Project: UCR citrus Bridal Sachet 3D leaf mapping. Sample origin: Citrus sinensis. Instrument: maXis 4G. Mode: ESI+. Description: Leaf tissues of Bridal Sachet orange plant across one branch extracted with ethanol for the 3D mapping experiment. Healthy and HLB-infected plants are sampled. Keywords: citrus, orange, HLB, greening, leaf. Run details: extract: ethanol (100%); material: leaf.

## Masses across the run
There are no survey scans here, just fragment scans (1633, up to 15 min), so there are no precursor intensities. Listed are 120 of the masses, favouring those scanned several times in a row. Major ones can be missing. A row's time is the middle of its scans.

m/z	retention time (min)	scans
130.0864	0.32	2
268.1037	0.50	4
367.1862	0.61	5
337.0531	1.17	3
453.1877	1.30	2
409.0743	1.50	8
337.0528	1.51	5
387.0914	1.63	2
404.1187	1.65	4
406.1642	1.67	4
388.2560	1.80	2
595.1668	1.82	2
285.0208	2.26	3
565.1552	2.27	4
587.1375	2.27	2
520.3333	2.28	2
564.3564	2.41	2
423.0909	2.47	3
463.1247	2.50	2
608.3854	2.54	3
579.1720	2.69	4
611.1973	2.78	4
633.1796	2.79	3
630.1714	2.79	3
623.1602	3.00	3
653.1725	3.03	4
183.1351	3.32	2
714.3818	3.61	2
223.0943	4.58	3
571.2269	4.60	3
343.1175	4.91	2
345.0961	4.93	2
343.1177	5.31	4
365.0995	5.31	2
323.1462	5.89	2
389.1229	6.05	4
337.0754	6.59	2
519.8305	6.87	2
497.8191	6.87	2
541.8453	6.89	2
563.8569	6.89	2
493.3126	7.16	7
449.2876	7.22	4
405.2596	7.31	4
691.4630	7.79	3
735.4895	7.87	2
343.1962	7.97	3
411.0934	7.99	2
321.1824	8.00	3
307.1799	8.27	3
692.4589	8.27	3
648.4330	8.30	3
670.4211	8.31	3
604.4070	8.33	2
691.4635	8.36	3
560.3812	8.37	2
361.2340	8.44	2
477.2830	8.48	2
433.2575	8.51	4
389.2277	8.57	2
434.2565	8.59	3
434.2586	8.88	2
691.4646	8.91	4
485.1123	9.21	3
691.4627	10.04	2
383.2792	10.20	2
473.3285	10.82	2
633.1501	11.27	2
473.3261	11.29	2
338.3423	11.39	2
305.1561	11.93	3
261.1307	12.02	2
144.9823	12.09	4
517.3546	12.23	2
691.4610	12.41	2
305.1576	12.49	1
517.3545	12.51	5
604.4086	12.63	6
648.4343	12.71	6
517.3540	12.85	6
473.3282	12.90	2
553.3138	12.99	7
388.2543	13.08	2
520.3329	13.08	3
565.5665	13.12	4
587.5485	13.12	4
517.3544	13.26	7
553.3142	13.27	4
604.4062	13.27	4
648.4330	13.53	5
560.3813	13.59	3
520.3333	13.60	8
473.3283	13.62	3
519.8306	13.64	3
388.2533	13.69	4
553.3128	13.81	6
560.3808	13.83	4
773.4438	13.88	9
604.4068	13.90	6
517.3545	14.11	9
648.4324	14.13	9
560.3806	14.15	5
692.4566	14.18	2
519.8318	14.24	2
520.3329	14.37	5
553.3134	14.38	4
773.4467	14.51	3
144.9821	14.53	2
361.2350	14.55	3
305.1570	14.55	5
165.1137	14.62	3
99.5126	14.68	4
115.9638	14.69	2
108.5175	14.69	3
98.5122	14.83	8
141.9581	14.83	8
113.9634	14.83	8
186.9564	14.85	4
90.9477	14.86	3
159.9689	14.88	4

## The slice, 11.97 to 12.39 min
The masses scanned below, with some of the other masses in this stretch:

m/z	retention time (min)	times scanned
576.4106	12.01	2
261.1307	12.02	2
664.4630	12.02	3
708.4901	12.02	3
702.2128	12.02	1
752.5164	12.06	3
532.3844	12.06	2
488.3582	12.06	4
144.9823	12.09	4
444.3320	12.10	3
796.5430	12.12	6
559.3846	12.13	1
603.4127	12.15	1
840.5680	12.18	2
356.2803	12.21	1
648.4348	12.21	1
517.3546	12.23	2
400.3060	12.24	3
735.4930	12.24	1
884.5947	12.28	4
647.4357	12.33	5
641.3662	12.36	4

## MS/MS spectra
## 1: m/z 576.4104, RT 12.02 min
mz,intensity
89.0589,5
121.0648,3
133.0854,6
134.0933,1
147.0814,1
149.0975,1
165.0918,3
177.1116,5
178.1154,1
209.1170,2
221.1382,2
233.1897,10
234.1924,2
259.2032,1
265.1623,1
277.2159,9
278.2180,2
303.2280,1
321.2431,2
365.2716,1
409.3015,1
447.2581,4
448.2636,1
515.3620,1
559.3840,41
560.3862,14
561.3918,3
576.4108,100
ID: [M+NH4]+ of C30H54O9, probably Anapoe-X-114, CC(C)(C)CC(C)(C)c1ccc(OCCOCCOCCOCCOCCOCCOCCOCCO)cc1. Estimated probability 0.75.
Peaks:
m/z 89.0589 C4H9O2+ from *CCOCCO
m/z 121.0648 C8H9O+
m/z 165.0918 C10H13O2+
m/z 221.1382 C10H21O5+ from *CCOCCOCCOCCOCCO
m/z 277.2159 C18H29O2+ from *CCOCCOc1ccc(C(C)(C)CC(C)(C)C)cc1
m/z 447.2581 C22H39O9+ from *c1ccc(OCCOCCOCCOCCOCCOCCOCCOCCO)cc1
m/z 559.3840 C30H55O9+ (NH3 lost)
m/z 576.4108 C30H58NO9+ precursor
Chance of each structure for C30H54O9 [M+NH4]+:
Anapoe-X-114, CC(C)(C)CC(C)(C)c1ccc(OCCOCCOCCOCCOCCOCCOCCOCCO)cc1, p=0.75
CCCCCCCCc1ccc(OCCOCCOCCOCCOCCOCCOCCOCCO)cc1, p=0.04
other, p=0.21

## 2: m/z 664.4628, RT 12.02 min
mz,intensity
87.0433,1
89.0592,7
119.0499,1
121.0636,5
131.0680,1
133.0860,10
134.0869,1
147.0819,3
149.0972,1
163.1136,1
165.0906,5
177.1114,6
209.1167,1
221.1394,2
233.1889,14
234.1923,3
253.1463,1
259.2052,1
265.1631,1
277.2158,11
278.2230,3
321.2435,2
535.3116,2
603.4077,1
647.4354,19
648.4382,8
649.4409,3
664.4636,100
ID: Tentatively Oxtoxynol-10, CC(C)(C)CC(C)(C)c1ccc(OCCOCCOCCOCCOCCOCCOCCOCCOCCOCCO)cc1 (C34H62O11, [M+NH4]+). Estimated probability 0.60.
Peaks:
m/z 87.0433 C4H7O2+
m/z 89.0592 C4H9O2+
m/z 119.0499 C8H7O+
m/z 121.0636 C8H9O+
m/z 165.0906 C10H13O2+
m/z 209.1167 C12H17O3+
m/z 221.1394 C10H21O5+
m/z 259.2052 C18H27O+
m/z 265.1631 C12H25O6+
m/z 277.2158 C18H29O2+
m/z 535.3116 C26H47O11+
m/z 603.4077 C32H59O10+ (C2H7NO lost)
m/z 647.4354 C34H63O11+ (NH3 lost)
m/z 664.4636 C34H66NO11+ precursor
Chance of each structure for C34H62O11 [M+NH4]+:
Oxtoxynol-10, CC(C)(C)CC(C)(C)c1ccc(OCCOCCOCCOCCOCCOCCOCCOCCOCCOCCO)cc1, p=0.60
CCCCCCCCc1ccc(OCCOCCOCCOCCOCCOCCOCCOCCOCCOCCO)cc1, p=0.10
CCCCCC(C)(C)c1ccc(OCCOCCOCCOCCOCCOCCOCCOCCOCCOCCO)cc1, p=0.04
other, p=0.26

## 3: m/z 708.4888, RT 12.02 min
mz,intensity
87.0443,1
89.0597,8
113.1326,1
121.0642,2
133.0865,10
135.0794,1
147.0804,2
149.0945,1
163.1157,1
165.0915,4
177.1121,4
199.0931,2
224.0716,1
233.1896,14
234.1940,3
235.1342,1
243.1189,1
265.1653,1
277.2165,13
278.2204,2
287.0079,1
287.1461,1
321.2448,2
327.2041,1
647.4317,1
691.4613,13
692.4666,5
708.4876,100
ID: Tentatively Octoxynol-11, CC(C)(C)CC(C)(C)c1ccc(OCCOCCOCCOCCOCCOCCOCCOCCOCCOCCOCCO)cc1 (C36H66O12, [M+NH4]+). Estimated probability 0.50.
Peaks:
m/z 87.0443 C4H7O2+
m/z 89.0597 C4H9O2+
m/z 113.1326 C8H17+
m/z 121.0642 C8H9O+
m/z 135.0794 C9H11O+
m/z 147.0804 C10H11O+
m/z 149.0945 C10H13O+
m/z 165.0915 C10H13O2+
m/z 224.0716 C14H10NO2+
m/z 265.1653 C12H25O6+
m/z 277.2165 C18H29O2+
m/z 287.1461 C14H23O6+
m/z 647.4317 C34H63O11+ (C2H7NO lost)
m/z 691.4613 C36H67O12+ (NH3 lost)
m/z 708.4876 C36H70NO12+ precursor
Chance of each structure for C36H66O12 [M+NH4]+:
Octoxynol-11, CC(C)(C)CC(C)(C)c1ccc(OCCOCCOCCOCCOCCOCCOCCOCCOCCOCCOCCO)cc1, p=0.50
CCCCCCCCc1ccc(OCCOCCOCCOCCOCCOCCOCCOCCOCCOCCOCCO)cc1, p=0.11
other, p=0.39

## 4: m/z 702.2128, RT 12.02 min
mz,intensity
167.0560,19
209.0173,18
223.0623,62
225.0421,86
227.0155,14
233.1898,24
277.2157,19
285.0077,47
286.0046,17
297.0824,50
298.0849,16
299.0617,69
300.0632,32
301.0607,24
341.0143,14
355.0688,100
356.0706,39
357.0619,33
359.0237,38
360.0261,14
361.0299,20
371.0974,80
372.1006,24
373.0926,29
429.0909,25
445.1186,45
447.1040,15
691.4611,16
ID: Reads as siloxane background ion. Estimated probability 0.95.

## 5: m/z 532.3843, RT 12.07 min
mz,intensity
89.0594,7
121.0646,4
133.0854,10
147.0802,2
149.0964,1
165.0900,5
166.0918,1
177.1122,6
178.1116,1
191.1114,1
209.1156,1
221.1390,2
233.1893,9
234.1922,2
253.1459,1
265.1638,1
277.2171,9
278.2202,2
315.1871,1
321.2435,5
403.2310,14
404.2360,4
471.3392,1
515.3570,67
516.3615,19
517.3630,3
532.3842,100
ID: [M+NH4]+ of C28H50O8, probably CC(C)(C)CC(C)(C)c1ccc(OCCOCCOCCOCCOCCOCCOCCO)cc1. Estimated probability 0.76.
Peaks:
m/z 121.0646 C8H9O+
m/z 165.0900 C10H13O2+
m/z 277.2171 C18H29O2+ from *CCOCCOc1ccc(C(C)(C)CC(C)(C)C)cc1
m/z 403.2310 C20H35O8+ from *c1ccc(OCCOCCOCCOCCOCCOCCOCCO)cc1
m/z 515.3570 C28H51O8+ (NH3 lost)
m/z 532.3842 C28H54NO8+ precursor
Chance of each structure for C28H50O8 [M+NH4]+:
CC(C)(C)CC(C)(C)c1ccc(OCCOCCOCCOCCOCCOCCOCCO)cc1, p=0.76
CCCCCC(C)(C)c1ccc(OCCOCCOCCOCCOCCOCCOCCO)cc1, p=0.04
other, p=0.20

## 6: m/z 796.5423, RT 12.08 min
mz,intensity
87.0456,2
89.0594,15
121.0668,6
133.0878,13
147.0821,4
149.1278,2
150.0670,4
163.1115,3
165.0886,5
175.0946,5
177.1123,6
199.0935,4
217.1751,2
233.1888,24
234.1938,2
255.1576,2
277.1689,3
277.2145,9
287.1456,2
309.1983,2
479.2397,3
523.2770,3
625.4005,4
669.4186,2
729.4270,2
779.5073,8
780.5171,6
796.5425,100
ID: The ion is C40H78NO14+. A better scan would help confirm this. Estimated probability 0.95.
Peaks:
m/z 89.0594 C4H9O2+
m/z 163.1115 C11H15O+
m/z 175.0946 C8H15O4+
m/z 255.1576 C14H23O4+
m/z 277.2145 C18H29O2+
m/z 287.1456 C14H23O6+
m/z 523.2770 C24H43O12+
m/z 779.5073 C40H75O14+ (NH3 lost)
m/z 796.5425 C40H78NO14+ precursor

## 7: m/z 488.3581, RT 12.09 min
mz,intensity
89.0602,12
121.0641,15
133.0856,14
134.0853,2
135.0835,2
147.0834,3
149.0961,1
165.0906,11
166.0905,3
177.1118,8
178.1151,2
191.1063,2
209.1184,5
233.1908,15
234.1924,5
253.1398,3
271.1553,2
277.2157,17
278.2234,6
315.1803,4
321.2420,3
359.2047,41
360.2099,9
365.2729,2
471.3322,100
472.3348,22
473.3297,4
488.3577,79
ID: [M+NH4]+ of C26H46O7, probably CC(C)(C)CC(C)(C)c1ccc(OCCOCCOCCOCCOCCOCCO)cc1. Estimated probability 0.76.
Peaks:
m/z 121.0641 C8H9O+
m/z 165.0906 C10H13O2+
m/z 359.2047 C18H31O7+ from *c1ccc(OCCOCCOCCOCCOCCOCCO)cc1
m/z 471.3322 C26H47O7+ (NH3 lost)
m/z 488.3577 C26H50NO7+ precursor
Chance of each structure for C26H46O7 [M+NH4]+:
CC(C)(C)CC(C)(C)c1ccc(OCCOCCOCCOCCOCCOCCO)cc1, p=0.76
other, p=0.24

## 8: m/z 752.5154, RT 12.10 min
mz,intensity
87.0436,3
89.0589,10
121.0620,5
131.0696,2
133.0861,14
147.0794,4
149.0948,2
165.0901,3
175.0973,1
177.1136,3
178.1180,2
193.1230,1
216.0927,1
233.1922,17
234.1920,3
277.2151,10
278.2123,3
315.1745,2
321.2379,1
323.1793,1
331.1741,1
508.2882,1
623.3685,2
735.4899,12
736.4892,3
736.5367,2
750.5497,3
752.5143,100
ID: The ion is C38H74NO13+. Estimated probability 0.99.
Peaks:
m/z 87.0436 C4H7O2+
m/z 89.0589 C4H9O2+
m/z 131.0696 C6H11O3+
m/z 147.0794 C10H11O+
m/z 149.0948 C10H13O+
m/z 165.0901 C10H13O2+
m/z 175.0973 C8H15O4+
m/z 193.1230 C12H17O2+
m/z 277.2151 C18H29O2+
m/z 278.2123 C17H28NO2+
m/z 315.1745 C23H23O+
m/z 323.1793 C25H23+
m/z 331.1741 C16H27O7+
m/z 735.4899 C38H71O13+ (NH3 lost)
m/z 752.5143 C38H74NO13+ precursor

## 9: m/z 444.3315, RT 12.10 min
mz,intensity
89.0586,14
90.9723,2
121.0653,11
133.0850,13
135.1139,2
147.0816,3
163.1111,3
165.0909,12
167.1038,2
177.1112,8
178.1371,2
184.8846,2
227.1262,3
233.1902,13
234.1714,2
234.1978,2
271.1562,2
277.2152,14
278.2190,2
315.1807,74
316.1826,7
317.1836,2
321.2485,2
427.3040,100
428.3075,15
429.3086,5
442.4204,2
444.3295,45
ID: [M+NH4]+ of C24H42O6, probably CC(C)(C)CC(C)(C)c1ccc(OCCOCCOCCOCCOCCO)cc1. Estimated probability 0.74. Class: Benzene and substituted derivatives.
Peaks:
m/z 121.0653 C8H9O+
m/z 165.0909 C10H13O2+
m/z 315.1807 C16H27O6+ from *c1ccc(OCCOCCOCCOCCOCCO)cc1
m/z 427.3040 C24H43O6+ (NH3 lost)
m/z 444.3295 C24H46NO6+ precursor
Chance of each structure for C24H42O6 [M+NH4]+:
CC(C)(C)CC(C)(C)c1ccc(OCCOCCOCCOCCOCCO)cc1, p=0.74
CCCCCC(C)(C)c1ccc(OCCOCCOCCOCCOCCO)cc1, p=0.05
other, p=0.21

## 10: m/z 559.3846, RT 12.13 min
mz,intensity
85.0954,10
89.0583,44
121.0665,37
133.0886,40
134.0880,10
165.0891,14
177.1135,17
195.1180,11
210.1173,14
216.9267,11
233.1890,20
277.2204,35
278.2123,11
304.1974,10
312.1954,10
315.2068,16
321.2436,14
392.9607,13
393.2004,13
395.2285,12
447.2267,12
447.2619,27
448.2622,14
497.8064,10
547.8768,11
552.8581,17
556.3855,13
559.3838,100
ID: Ion formula probably C30H55O9+.

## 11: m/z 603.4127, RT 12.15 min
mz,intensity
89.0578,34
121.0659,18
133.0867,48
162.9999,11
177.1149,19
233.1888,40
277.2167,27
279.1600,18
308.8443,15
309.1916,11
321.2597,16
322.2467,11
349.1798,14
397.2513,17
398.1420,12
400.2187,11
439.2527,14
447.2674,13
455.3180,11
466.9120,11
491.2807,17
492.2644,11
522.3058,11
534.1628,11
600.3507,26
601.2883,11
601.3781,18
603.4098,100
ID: Ion formula probably C32H59O10+. A better scan would help confirm this.

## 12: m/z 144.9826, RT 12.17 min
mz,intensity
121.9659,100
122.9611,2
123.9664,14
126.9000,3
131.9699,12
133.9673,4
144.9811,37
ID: Reads as inorganic or metal-containing ion. A better scan would help confirm this. Estimated probability 0.78.

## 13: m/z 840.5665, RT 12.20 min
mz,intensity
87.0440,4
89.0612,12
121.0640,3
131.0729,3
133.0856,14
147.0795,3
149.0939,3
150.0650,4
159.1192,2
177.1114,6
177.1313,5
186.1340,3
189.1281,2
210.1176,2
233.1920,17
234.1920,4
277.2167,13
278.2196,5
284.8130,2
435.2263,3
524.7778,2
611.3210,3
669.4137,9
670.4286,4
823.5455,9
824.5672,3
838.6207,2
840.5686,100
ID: Ion formula probably C42H82NO15+.

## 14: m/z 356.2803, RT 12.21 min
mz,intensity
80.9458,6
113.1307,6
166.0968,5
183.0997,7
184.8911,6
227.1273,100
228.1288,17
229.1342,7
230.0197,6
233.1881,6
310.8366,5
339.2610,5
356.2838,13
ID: [M+NH4]+ of C20H34O4, probably CC(C)(C)CC(C)(C)c1ccc(OCCOCCOCCO)cc1. A better scan would help confirm this. Estimated probability 0.71.
Peaks:
m/z 113.1307 C8H17+ from *C(C)(C)CC(C)(C)C
m/z 183.0997 C10H15O3+
m/z 227.1273 C12H19O4+ from *c1ccc(OCCOCCOCCO)cc1
Chance of each structure for C20H34O4 [M+NH4]+:
CC(C)(C)CC(C)(C)c1ccc(OCCOCCOCCO)cc1, p=0.71
other, p=0.29

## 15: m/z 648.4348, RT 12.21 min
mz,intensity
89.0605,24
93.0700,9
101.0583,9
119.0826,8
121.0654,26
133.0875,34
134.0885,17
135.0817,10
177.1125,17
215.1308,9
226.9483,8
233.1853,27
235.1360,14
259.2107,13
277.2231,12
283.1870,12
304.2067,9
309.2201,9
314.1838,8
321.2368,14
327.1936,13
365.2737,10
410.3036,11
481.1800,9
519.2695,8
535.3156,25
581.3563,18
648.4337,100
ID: Ion formula probably C34H63O11+. What was isolated is the M+1 isotope of that ion.

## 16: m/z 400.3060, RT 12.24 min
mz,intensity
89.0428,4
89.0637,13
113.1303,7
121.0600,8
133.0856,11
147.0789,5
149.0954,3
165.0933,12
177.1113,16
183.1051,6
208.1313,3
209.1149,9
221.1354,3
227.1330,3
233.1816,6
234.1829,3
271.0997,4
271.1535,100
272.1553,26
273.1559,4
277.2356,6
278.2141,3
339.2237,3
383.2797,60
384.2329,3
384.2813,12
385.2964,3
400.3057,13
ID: Ion formula probably C22H42NO5+. Estimated probability 0.87.
Peaks:
m/z 147.0789 C10H11O+
m/z 209.1149 C12H17O3+
m/z 271.1535 C14H23O5+
m/z 277.2356 C15H33O4+
m/z 383.2797 C22H39O5+ (NH3 lost)
m/z 400.3057 C22H42NO5+ precursor

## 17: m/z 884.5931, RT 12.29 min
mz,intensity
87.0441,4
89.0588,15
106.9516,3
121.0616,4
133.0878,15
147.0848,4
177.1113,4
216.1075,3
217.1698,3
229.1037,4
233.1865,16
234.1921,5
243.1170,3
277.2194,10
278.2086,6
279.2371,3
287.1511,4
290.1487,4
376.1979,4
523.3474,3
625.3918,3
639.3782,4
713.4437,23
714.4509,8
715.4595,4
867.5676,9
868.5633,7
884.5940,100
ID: Precursor loses NH3 to 867.5676. Small ions: 89.0588 C4H9O2+, 87.0441 C4H7O2+. Commonly read as 89.0588 (polyethylene glycol unit), though other structures fit.

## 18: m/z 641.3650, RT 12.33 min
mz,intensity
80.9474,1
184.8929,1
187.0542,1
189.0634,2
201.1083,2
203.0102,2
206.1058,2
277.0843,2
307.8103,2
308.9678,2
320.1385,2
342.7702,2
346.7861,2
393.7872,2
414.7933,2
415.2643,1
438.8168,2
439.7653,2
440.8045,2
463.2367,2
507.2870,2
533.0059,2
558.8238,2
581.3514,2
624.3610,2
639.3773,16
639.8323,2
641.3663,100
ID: The ion is C32H58KO10+. Another ion of the same compound would help confirm this.

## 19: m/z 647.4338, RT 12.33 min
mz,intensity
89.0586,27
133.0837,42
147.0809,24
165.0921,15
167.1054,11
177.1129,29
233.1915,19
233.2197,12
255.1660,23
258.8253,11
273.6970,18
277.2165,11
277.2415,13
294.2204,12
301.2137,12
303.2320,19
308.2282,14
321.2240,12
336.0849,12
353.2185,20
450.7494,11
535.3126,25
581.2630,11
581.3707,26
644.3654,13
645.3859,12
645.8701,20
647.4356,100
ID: Ion formula probably C34H63O11+. A better scan would help confirm this.

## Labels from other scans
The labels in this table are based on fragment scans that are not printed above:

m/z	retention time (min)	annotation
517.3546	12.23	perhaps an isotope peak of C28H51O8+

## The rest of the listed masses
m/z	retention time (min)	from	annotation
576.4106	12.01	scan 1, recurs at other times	likely Anapoe-X-114, C30H54O9 [M+NH4]+, usually a lab contaminant (perhaps background, or a peak's tail)
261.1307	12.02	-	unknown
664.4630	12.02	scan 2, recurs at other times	tentatively Oxtoxynol-10, C34H62O11 [M+NH4]+, usually a lab contaminant (perhaps background, or a peak's tail)
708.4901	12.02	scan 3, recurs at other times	tentatively Octoxynol-11, C36H66O12 [M+NH4]+, usually a lab contaminant (perhaps background, or a peak's tail)
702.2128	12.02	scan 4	probably a siloxane background ion
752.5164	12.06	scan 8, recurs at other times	C38H74NO13+ (perhaps background, or a peak's tail)
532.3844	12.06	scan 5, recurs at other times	likely CC(C)(C)CC(C)(C)c1ccc(OCCOCCOCCOCCOCCOCCOCCO)cc1, C28H50O8 [M+NH4]+, usually a lab contaminant (perhaps background, or a peak's tail)
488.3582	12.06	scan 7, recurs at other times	likely CC(C)(C)CC(C)(C)c1ccc(OCCOCCOCCOCCOCCOCCO)cc1, C26H46O7 [M+NH4]+, usually a lab contaminant (perhaps background, or a peak's tail)
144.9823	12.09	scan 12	probably an inorganic or metal-containing ion
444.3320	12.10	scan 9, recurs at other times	likely CC(C)(C)CC(C)(C)c1ccc(OCCOCCOCCOCCOCCO)cc1, C24H42O6 [M+NH4]+, usually a lab contaminant (perhaps background, or a peak's tail)
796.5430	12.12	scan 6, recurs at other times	probably C40H78NO14+ (perhaps background, or a peak's tail)
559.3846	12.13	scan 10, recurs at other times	tentatively C30H55O9+ (perhaps background, or a peak's tail)
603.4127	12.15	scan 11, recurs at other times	tentatively C32H59O10+ (perhaps background, or a peak's tail)
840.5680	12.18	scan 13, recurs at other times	tentatively C42H82NO15+ (perhaps background, or a peak's tail)
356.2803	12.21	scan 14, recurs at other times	likely CC(C)(C)CC(C)(C)c1ccc(OCCOCCOCCO)cc1, C20H34O4 [M+NH4]+, usually a lab contaminant (perhaps background, or a peak's tail)
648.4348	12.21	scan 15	perhaps an isotope peak of C34H63O11+
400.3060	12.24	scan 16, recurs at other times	tentatively C22H42NO5+ (perhaps background, or a peak's tail)
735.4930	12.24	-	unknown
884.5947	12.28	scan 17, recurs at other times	unknown (perhaps background, or a peak's tail)
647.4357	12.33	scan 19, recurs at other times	tentatively C34H63O11+ (perhaps background, or a peak's tail)
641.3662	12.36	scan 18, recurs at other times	probably C32H58KO10+ (perhaps background, or a peak's tail)